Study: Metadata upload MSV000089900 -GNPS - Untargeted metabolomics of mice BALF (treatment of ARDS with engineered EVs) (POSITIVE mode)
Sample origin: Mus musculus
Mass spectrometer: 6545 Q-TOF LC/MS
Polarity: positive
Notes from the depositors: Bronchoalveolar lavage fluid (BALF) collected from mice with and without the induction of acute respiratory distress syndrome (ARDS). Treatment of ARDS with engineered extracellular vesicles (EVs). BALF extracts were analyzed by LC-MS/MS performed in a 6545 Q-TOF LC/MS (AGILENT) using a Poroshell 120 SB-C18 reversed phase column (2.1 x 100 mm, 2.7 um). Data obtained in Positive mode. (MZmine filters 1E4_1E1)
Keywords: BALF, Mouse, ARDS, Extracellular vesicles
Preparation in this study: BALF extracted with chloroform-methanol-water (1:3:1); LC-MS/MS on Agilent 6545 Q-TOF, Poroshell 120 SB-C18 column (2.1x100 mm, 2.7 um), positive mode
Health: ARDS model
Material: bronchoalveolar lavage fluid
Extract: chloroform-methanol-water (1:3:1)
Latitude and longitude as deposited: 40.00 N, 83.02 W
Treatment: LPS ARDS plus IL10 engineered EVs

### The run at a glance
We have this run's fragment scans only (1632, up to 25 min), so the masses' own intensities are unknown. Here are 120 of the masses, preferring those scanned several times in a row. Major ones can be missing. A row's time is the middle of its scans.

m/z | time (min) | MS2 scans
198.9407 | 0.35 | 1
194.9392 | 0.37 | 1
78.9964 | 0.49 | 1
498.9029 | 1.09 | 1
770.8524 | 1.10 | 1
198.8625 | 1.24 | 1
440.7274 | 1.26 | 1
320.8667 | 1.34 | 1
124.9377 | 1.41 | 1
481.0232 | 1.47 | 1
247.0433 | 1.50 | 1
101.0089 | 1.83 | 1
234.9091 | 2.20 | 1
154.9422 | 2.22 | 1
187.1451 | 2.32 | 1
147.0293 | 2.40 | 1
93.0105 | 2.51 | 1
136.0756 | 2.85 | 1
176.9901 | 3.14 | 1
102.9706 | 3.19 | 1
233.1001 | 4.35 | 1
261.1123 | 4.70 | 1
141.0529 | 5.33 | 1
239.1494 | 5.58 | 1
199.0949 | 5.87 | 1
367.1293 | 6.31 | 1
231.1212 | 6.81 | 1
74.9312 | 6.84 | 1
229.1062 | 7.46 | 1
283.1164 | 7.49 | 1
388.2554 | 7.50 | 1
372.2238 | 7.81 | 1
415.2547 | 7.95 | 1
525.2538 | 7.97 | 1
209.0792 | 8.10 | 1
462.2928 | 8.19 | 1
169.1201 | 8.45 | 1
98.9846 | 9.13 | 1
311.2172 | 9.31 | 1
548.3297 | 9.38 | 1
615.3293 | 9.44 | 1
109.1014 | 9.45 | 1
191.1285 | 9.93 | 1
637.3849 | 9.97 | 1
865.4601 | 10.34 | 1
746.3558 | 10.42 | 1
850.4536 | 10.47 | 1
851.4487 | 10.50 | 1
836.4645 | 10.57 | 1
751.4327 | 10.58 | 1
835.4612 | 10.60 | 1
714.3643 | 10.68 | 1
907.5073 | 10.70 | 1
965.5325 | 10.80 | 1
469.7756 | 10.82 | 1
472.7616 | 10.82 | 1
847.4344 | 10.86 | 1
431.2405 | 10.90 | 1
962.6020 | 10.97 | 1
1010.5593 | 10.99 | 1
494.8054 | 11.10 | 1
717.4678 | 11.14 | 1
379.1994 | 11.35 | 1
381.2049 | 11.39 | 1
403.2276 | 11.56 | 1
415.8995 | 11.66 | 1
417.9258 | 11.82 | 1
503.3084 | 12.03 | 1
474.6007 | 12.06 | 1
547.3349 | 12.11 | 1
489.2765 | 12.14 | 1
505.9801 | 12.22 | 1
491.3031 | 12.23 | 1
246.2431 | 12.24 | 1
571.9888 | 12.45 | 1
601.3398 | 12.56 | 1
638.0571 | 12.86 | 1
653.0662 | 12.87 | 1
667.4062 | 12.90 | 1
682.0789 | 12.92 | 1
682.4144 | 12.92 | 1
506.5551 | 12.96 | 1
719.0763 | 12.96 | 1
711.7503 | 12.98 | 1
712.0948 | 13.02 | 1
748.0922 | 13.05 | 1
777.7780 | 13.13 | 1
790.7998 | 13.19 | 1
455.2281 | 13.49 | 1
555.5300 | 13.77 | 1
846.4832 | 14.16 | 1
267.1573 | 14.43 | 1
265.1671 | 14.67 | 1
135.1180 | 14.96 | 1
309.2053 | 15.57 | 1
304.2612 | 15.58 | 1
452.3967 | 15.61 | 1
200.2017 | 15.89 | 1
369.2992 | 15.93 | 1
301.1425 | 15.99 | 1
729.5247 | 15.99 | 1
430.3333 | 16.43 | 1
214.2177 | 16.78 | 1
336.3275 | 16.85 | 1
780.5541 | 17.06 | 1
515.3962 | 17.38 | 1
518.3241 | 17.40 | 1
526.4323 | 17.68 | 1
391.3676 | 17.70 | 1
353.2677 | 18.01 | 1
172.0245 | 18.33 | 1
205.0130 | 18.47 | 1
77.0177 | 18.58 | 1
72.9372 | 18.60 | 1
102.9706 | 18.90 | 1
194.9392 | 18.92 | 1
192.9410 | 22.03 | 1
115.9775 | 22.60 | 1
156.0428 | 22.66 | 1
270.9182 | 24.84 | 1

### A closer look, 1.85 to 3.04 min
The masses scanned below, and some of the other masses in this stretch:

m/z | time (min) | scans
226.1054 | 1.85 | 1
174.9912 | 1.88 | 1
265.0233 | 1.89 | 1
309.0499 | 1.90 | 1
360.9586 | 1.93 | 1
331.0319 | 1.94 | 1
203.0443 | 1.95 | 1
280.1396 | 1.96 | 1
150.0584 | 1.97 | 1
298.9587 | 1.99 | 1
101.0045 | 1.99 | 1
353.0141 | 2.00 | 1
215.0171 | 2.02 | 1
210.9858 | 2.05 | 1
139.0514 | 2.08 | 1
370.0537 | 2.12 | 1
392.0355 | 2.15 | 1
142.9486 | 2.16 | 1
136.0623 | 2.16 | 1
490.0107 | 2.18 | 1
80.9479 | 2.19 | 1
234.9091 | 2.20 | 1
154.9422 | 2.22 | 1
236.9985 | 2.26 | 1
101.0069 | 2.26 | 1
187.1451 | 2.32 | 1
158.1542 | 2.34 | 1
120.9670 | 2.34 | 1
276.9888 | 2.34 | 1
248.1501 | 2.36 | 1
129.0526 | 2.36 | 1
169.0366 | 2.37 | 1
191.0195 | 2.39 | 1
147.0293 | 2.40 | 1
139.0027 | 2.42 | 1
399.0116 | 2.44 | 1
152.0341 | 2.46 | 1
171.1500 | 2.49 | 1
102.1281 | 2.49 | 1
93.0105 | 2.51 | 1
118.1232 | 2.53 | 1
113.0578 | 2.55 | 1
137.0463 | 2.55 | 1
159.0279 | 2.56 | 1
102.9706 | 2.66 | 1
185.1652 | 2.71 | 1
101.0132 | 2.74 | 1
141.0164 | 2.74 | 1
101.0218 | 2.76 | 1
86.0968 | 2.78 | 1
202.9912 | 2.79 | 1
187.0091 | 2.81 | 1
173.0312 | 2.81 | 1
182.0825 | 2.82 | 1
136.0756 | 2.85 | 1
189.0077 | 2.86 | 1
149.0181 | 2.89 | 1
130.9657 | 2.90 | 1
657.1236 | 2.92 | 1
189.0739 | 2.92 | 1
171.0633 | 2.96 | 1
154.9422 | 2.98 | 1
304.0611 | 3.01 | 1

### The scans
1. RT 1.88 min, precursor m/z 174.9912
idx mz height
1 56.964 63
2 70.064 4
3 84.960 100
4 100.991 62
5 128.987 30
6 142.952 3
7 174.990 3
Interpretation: Probably not a sample metabolite as such: calcium adduct ion, CaC4H7O5+. Estimated probability 0.93.

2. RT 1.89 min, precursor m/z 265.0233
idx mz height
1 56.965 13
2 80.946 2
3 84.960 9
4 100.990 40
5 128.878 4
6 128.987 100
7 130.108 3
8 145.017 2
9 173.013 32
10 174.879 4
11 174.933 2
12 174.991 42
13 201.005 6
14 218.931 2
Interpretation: Probably not a sample metabolite as such: calcium adduct ion, CaC7H13O8+. Estimated probability 0.84.

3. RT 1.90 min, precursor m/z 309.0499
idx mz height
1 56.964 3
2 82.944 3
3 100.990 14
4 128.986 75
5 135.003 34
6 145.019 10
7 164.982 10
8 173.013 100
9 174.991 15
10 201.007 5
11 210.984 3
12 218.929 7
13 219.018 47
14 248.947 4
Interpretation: Precursor loses C6H12O6 to 128.986. Candidate ion formulas, none certain: C9H14N2O8P+, score 0.22.

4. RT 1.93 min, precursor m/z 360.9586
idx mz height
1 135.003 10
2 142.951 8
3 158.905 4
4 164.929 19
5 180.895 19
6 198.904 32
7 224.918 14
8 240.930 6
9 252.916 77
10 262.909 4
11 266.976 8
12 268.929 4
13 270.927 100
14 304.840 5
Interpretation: Likely inorganic or metal-containing ion. Estimated probability 0.80.

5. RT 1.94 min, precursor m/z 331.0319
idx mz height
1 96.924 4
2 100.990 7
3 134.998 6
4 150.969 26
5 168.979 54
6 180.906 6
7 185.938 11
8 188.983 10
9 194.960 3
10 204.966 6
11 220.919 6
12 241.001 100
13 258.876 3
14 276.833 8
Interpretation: Precursor loses C6H10O5 to 168.979, C6H12O6 to 150.969. Candidate ion formulas, none certain: C9H13N2NaO8P+, score 0.34.

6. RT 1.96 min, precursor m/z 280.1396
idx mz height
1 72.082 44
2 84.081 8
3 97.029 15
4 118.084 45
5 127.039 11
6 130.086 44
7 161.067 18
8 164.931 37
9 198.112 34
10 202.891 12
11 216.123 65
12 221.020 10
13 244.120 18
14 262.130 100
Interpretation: Likely formula C11H21NO7 ([M+H]+, ion C11H22NO7+). Estimated probability 0.94. Class: Carboxylic acids and derivatives.
Candidates for C11H21NO7 [M+H]+, with the chance of each:
0.15 N-(1-Deoxy-1-fructosyl)valine, CC(C)C(NCC1(O)OC(CO)C(O)C1O)C(=O)O
0.08 CC(C)C(NCC(=O)C(O)C(O)C(O)CO)C(=O)O
0.07 N-(1-deoxy-fructopyranos-1-yl)-valine betaine, CC(C)C(NCC1(O)OCC(O)C(O)C1O)C(=O)O
0.70 something else
Fragment ions:
m/z 262.130 C11H20NO6+ (loss of H2O)
m/z 244.120 C11H18NO5+ (loss of 2 H2O)
m/z 216.123 C10H18NO4+ (loss of CH2O2 + H2O)
m/z 198.112 C10H16NO3+
m/z 130.086 C6H12NO2+
m/z 127.039 C6H7O3+
m/z 97.029 C5H5O2+
m/z 84.081 C5H10N+
m/z 72.082 C4H10N+

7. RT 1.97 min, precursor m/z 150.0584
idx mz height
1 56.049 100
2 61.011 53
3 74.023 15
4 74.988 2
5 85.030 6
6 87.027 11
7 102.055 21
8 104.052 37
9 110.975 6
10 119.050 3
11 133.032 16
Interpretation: Level 2: Methionine | C5H11NO2S | [M+H]+ | C(CC(N)C(=O)O)SC. Belongs to Carboxylic acids and derivatives.
Fragment ions:
m/z 133.032 C5H9O2S+ (loss of NH3)
m/z 104.052 C4H10NS+ (loss of CH2O2)
m/z 102.055 C4H8NO2+ (loss of CH4S)
m/z 87.027 C4H7S+ (loss of CH5NO2)
m/z 74.023 C2H4NO2+ (loss of C3H8S)
m/z 61.011 C2H5S+ (loss of C3H7NO2)
m/z 56.049 C3H6N+ (loss of C2H6O2S)

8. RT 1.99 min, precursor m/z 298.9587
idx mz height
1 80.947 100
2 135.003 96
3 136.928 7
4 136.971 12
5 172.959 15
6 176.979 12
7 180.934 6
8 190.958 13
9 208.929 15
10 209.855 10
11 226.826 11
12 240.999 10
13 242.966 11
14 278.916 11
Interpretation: Likely inorganic or metal-containing ion. Estimated probability 0.80.

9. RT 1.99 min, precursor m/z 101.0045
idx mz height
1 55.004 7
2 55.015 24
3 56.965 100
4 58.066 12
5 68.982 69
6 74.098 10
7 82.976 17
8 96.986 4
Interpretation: Likely inorganic or metal-containing ion. Estimated probability 0.80.

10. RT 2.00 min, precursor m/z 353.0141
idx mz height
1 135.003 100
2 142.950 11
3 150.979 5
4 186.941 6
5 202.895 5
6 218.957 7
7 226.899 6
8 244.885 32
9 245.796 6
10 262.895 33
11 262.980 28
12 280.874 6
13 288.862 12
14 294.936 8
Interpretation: Likely inorganic or metal-containing ion. Estimated probability 0.80.

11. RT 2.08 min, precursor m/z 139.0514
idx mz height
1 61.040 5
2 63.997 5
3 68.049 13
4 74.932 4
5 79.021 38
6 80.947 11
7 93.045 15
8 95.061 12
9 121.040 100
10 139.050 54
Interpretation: Likely Urocanic acid, O=C(O)C=Cc1cnc[nH]1 (C6H6N2O2, [M+H]+). Estimated probability 0.82.
Candidates for C6H6N2O2 [M+H]+, with the chance of each:
0.82 Urocanic acid, O=C(O)C=Cc1cnc[nH]1
0.18 something else
Fragment ions:
m/z 139.050 precursor
m/z 121.040 C6H5N2O+ (loss of H2O)
m/z 95.061 C5H7N2+ (loss of CO2)
m/z 93.045 C5H5N2+ (loss of CH2O2)
m/z 68.049 C4H6N+ (loss of C2HNO2)

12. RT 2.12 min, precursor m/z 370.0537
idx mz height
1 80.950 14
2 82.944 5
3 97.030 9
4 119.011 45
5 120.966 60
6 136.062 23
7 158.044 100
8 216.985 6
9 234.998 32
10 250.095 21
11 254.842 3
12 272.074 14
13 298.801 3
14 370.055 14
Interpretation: adenosine 5'-monophosphate, C10H14N5O7P, [M+Na]+, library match (level 2). SMILES Nc1ncnc2c1ncn2C1OC(COP(=O)(O)O)C(O)C1O.
Fragment ions:
m/z 370.055 precursor
m/z 97.030 C5H5O2+

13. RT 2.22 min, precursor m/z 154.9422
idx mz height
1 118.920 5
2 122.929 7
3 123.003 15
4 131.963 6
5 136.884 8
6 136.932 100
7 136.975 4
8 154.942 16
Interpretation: Likely inorganic or metal-containing ion. Estimated probability 0.80.

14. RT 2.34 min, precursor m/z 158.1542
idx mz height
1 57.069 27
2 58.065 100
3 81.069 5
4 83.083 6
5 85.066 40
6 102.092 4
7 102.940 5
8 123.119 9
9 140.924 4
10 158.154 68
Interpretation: [M+H]+ of C9H19NO; best candidate, uncertain: 2,2,6,6-Tetramethyl-4-piperidinol, CC1(C)CC(O)CC(C)(C)N1. Estimated probability 0.62. Class: Piperidines.
Candidates for C9H19NO [M+H]+, with the chance of each:
0.62 2,2,6,6-Tetramethyl-4-piperidinol, CC1(C)CC(O)CC(C)(C)N1
0.03 2,2,5,6-tetramethylpiperidin-4-ol, CC1NC(C)(C)CC(O)C1C
0.35 something else
Fragment ions:
m/z 158.154 precursor
m/z 85.066 C5H9O+ (loss of C4H11N)
m/z 81.069 C6H9+
m/z 58.065 C3H8N+
m/z 57.069 C4H9+

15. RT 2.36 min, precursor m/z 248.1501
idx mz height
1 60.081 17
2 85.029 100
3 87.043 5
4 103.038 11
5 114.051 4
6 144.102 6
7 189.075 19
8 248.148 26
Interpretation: C11H21NO5, seen as [M+H]+: CAR 4:0;O. Compound class: acylcarnitine.
Fragment ions:
m/z 248.148 precursor
m/z 189.075 C8H13O5+ (loss of C3H9N)
m/z 144.102 C7H14NO2+
m/z 103.038 C4H7O3+
m/z 85.029 C4H5O2+
m/z 60.081 C3H10N+

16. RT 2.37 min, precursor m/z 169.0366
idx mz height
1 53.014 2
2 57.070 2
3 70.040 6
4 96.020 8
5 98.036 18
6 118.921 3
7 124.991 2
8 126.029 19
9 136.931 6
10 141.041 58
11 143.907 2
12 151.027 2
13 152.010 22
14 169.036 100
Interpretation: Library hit: Uric acid; C5H4N4O3; [M+H]+; O=c1[nH]c(=O)c2[nH]c(=O)[nH]c2[nH]1.
Fragment ions:
m/z 169.036 precursor
m/z 151.027 C5H3N4O2+ (loss of H2O)
m/z 141.041 C4H5N4O2+ (loss of CO)
m/z 126.029 C4H4N3O2+ (loss of HNCO)
m/z 98.036 C3H4N3O+ (loss of C2HNO2)
m/z 96.020 C3H2N3O+ (loss of C2H3NO2)

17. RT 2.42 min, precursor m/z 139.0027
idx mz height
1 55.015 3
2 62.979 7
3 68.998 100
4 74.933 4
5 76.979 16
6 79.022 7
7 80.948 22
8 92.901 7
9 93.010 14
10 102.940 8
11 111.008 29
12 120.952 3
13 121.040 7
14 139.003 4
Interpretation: Composition C6H3O4+; not identified further. Estimated probability 1.00.
Candidates, with the chance of each:
0.05 3-hydroxy-7-oxabicyclo[4.1.0]hepta-1(6),3-diene-2,5-dione, O=c1cc(O)c(=O)c2oc1=2 as [M+H]+
0.04 2-hydroxy-6-oxopyran-4-carboxylic acid, O=C(O)c1cc(O)oc(=O)c1 as [M+H-H2O]+
0.04 4-hydroxy-6-oxopyran-3-carboxylic acid, O=C(O)c1coc(=O)cc1O as [M+H-H2O]+
0.03 cyclohex-5-ene-1,2,3,4-tetrone, O=c1ccc(=O)c(=O)c1=O as [M+H]+
0.03 4-hydroxy-6-oxopyran-2-carboxylic acid, O=C(O)c1cc(O)cc(=O)o1 as [M+H-H2O]+
0.81 something else
Fragment ions:
m/z 139.003 precursor
m/z 111.008 C5H3O3+ (loss of CO)
m/z 68.998 C3HO2+ (loss of C3H2O2)

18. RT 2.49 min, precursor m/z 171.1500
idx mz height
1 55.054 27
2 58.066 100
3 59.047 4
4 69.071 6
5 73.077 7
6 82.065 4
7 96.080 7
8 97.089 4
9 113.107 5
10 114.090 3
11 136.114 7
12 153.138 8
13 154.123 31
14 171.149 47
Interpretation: Likely formula C9H18N2O ([M+H]+, ion C9H19N2O+). Estimated probability 0.96.
Candidates for C9H18N2O [M+H]+, with the chance of each:
0.38 CC1(C)CC(=NO)CC(C)(C)N1
0.62 something else
Fragment ions:
m/z 171.149 precursor
m/z 154.123 C9H16NO+ (loss of NH3)
m/z 153.138 C9H17N2+ (loss of H2O)
m/z 136.114 C9H14N+ (loss of H2O + NH3)
m/z 113.107 C6H13N2+ (loss of C3H6O)
m/z 96.080 C6H10N+ (loss of C3H9NO)
m/z 73.077 C3H9N2+ (loss of C6H10O)
m/z 69.071 C5H9+
m/z 58.066 C3H8N+
m/z 55.054 C4H7+

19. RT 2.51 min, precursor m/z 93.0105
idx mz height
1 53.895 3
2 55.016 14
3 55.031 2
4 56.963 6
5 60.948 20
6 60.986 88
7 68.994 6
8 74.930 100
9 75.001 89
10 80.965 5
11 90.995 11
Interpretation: Best ion formula, uncertain: C3H6ClO+. Some main peaks are unassigned, so the spectrum may be mixed.

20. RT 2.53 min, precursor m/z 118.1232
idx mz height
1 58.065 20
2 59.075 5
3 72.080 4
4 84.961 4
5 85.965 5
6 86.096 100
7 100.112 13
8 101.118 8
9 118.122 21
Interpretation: Composition C6H16NO+; not identified further. Estimated probability 1.00.
Candidates for C6H15NO [M+H]+, with the chance of each:
0.11 N,N-diethylethanamine oxide, CC[N+]([O-])(CC)CC
0.89 something else
Fragment ions:
m/z 118.122 precursor
m/z 100.112 C6H14N+ (loss of H2O)
m/z 86.096 C5H12N+ (loss of CH4O)
m/z 58.065 C3H8N+ (loss of C3H8O)

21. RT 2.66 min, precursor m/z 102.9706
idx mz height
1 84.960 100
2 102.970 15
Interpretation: Likely inorganic or metal-containing ion. This scan alone may not settle the call. Estimated probability 0.77.

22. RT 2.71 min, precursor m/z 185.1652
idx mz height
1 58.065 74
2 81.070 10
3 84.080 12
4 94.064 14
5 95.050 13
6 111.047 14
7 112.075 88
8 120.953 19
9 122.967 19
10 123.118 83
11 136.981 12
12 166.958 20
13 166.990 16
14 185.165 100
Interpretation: Composition C10H21N2O+; not identified further. Estimated probability 1.00.
Fragment ions:
m/z 185.165 precursor
m/z 123.118 C9H15+ (loss of CH6N2O)
m/z 112.075 C6H10NO+ (loss of C4H11N)
m/z 95.050 C6H7O+
m/z 84.080 C5H10N+
m/z 81.070 C6H9+
m/z 58.065 C3H8N+

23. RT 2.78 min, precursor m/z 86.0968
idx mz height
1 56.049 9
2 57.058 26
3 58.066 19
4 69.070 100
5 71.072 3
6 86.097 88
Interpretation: Likely formula C5H11N ([M+H]+, ion C5H12N+). Estimated probability 0.82.
Fragment ions:
m/z 86.097 precursor
m/z 69.070 C5H9+ (loss of NH3)
m/z 58.066 C3H8N+ (loss of C2H4)
m/z 56.049 C3H6N+ (loss of C2H6)

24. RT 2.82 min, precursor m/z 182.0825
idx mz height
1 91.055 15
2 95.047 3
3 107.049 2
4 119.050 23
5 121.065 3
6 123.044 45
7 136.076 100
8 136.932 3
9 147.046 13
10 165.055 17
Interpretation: Composition C9H12NO3+; not identified further. Estimated probability 1.00. Class: Carboxylic acids and derivatives.
Fragment ions:
m/z 165.055 C9H9O3+ (loss of NH3)
m/z 147.046 C9H7O2+ (loss of H2O + NH3)
m/z 136.076 C8H10NO+ (loss of CH2O2)
m/z 123.044 C7H7O2+ (loss of C2H5NO)
m/z 119.050 C8H7O+ (loss of CH5NO2)
m/z 91.055 C7H7+ (loss of C2H5NO3)

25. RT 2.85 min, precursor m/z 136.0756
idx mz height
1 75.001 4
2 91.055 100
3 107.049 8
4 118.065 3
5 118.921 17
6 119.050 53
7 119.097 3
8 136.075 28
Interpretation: Composition C8H10NO+; not identified further. May be an in-source fragment. Estimated probability 1.00.
Fragment ions:
m/z 136.075 precursor
m/z 119.050 C8H7O+ (loss of NH3)
m/z 107.049 C7H7O+ (loss of CH3N)
m/z 91.055 C7H7+ (loss of CH3NO)

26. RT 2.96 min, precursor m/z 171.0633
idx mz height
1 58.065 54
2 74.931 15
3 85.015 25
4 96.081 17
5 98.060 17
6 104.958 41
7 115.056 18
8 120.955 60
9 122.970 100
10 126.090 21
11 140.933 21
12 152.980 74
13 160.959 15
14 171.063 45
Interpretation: Likely inorganic or metal-containing ion. This scan alone may not settle the call. Estimated probability 0.78.

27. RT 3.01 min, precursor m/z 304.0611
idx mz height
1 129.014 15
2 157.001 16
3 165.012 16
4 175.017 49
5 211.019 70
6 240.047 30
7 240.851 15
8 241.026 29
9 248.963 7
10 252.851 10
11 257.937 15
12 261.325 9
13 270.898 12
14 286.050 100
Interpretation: Precursor loses H2O to 286.050, C5H7NO3 to 175.017.

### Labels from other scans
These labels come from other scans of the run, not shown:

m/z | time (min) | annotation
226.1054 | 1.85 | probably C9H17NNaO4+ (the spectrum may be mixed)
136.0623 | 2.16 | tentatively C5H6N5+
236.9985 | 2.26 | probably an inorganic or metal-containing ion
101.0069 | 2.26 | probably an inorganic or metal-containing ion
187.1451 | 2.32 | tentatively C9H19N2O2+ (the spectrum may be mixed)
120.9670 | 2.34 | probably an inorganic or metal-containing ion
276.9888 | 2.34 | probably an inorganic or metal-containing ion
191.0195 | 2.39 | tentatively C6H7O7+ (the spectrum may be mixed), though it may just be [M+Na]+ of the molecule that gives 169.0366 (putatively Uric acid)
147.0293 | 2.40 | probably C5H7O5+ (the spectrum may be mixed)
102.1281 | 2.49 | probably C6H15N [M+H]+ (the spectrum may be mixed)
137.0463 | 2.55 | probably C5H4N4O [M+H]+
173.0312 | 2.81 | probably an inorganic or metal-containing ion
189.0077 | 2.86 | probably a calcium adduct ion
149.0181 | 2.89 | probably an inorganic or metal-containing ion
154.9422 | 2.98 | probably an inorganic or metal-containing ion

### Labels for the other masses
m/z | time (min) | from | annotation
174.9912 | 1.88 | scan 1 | probably a calcium adduct ion
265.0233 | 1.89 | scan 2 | probably a calcium adduct ion
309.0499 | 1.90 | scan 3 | unknown
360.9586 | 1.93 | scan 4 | probably an inorganic or metal-containing ion
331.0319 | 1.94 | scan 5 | unknown
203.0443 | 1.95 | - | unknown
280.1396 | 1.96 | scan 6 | probably C11H21NO7 [M+H]+
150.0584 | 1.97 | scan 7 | putatively Methionine, C5H11NO2S [M+H]+
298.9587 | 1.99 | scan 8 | probably an inorganic or metal-containing ion
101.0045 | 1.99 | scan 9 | probably an inorganic or metal-containing ion
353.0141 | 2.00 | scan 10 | probably an inorganic or metal-containing ion
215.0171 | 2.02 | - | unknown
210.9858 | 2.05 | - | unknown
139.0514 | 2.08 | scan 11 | likely Urocanic acid, C6H6N2O2 [M+H]+
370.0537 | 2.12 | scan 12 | putatively adenosine 5'-monophosphate, C10H14N5O7P [M+Na]+
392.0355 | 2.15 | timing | probably [M+2Na-H]+ of the molecule that gives 370.0537 (putatively adenosine 5'-monophosphate)
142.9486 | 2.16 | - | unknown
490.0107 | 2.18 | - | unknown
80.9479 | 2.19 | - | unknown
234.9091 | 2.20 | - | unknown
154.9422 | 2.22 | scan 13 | probably an inorganic or metal-containing ion
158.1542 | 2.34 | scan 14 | tentatively 2,2,6,6-Tetramethyl-4-piperidinol, C9H19NO [M+H]+, usually a lab contaminant
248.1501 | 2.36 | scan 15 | putatively CAR 4:0;O, C11H21NO5 [M+H]+
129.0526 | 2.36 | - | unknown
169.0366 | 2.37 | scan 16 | putatively Uric acid, C5H4N4O3 [M+H]+
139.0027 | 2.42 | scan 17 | C6H3O4+
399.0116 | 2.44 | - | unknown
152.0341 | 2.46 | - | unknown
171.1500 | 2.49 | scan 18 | probably C9H18N2O [M+H]+
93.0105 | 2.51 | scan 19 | tentatively C3H6ClO+ (the spectrum may be mixed)
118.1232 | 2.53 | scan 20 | C6H16NO+
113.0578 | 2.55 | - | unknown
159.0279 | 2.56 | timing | probably [M+Na]+ of the molecule that gives 137.0463 (C5H4N4O)
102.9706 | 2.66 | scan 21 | probably an inorganic or metal-containing ion
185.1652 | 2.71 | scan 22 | C10H21N2O+
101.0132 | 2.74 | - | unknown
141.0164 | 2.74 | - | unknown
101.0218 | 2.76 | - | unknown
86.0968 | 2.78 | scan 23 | probably C5H11N [M+H]+
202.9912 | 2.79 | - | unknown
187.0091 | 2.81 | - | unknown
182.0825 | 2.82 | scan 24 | C9H12NO3+
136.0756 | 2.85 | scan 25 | C8H10NO+
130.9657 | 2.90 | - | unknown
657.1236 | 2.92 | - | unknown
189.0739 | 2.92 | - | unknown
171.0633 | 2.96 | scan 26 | probably an inorganic or metal-containing ion
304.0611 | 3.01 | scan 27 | unknown

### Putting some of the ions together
- At 2.12 min, 2 masses probably come from one molecule, putatively adenosine 5'-monophosphate (C10H14N5O7P): 370.0537 [M+Na]+ and 392.0355 [M+2Na-H]+.
- At 2.55 min, 2 masses probably come from one molecule, C5H4N4O: 137.0463 [M+H]+ and 159.0279 [M+Na]+.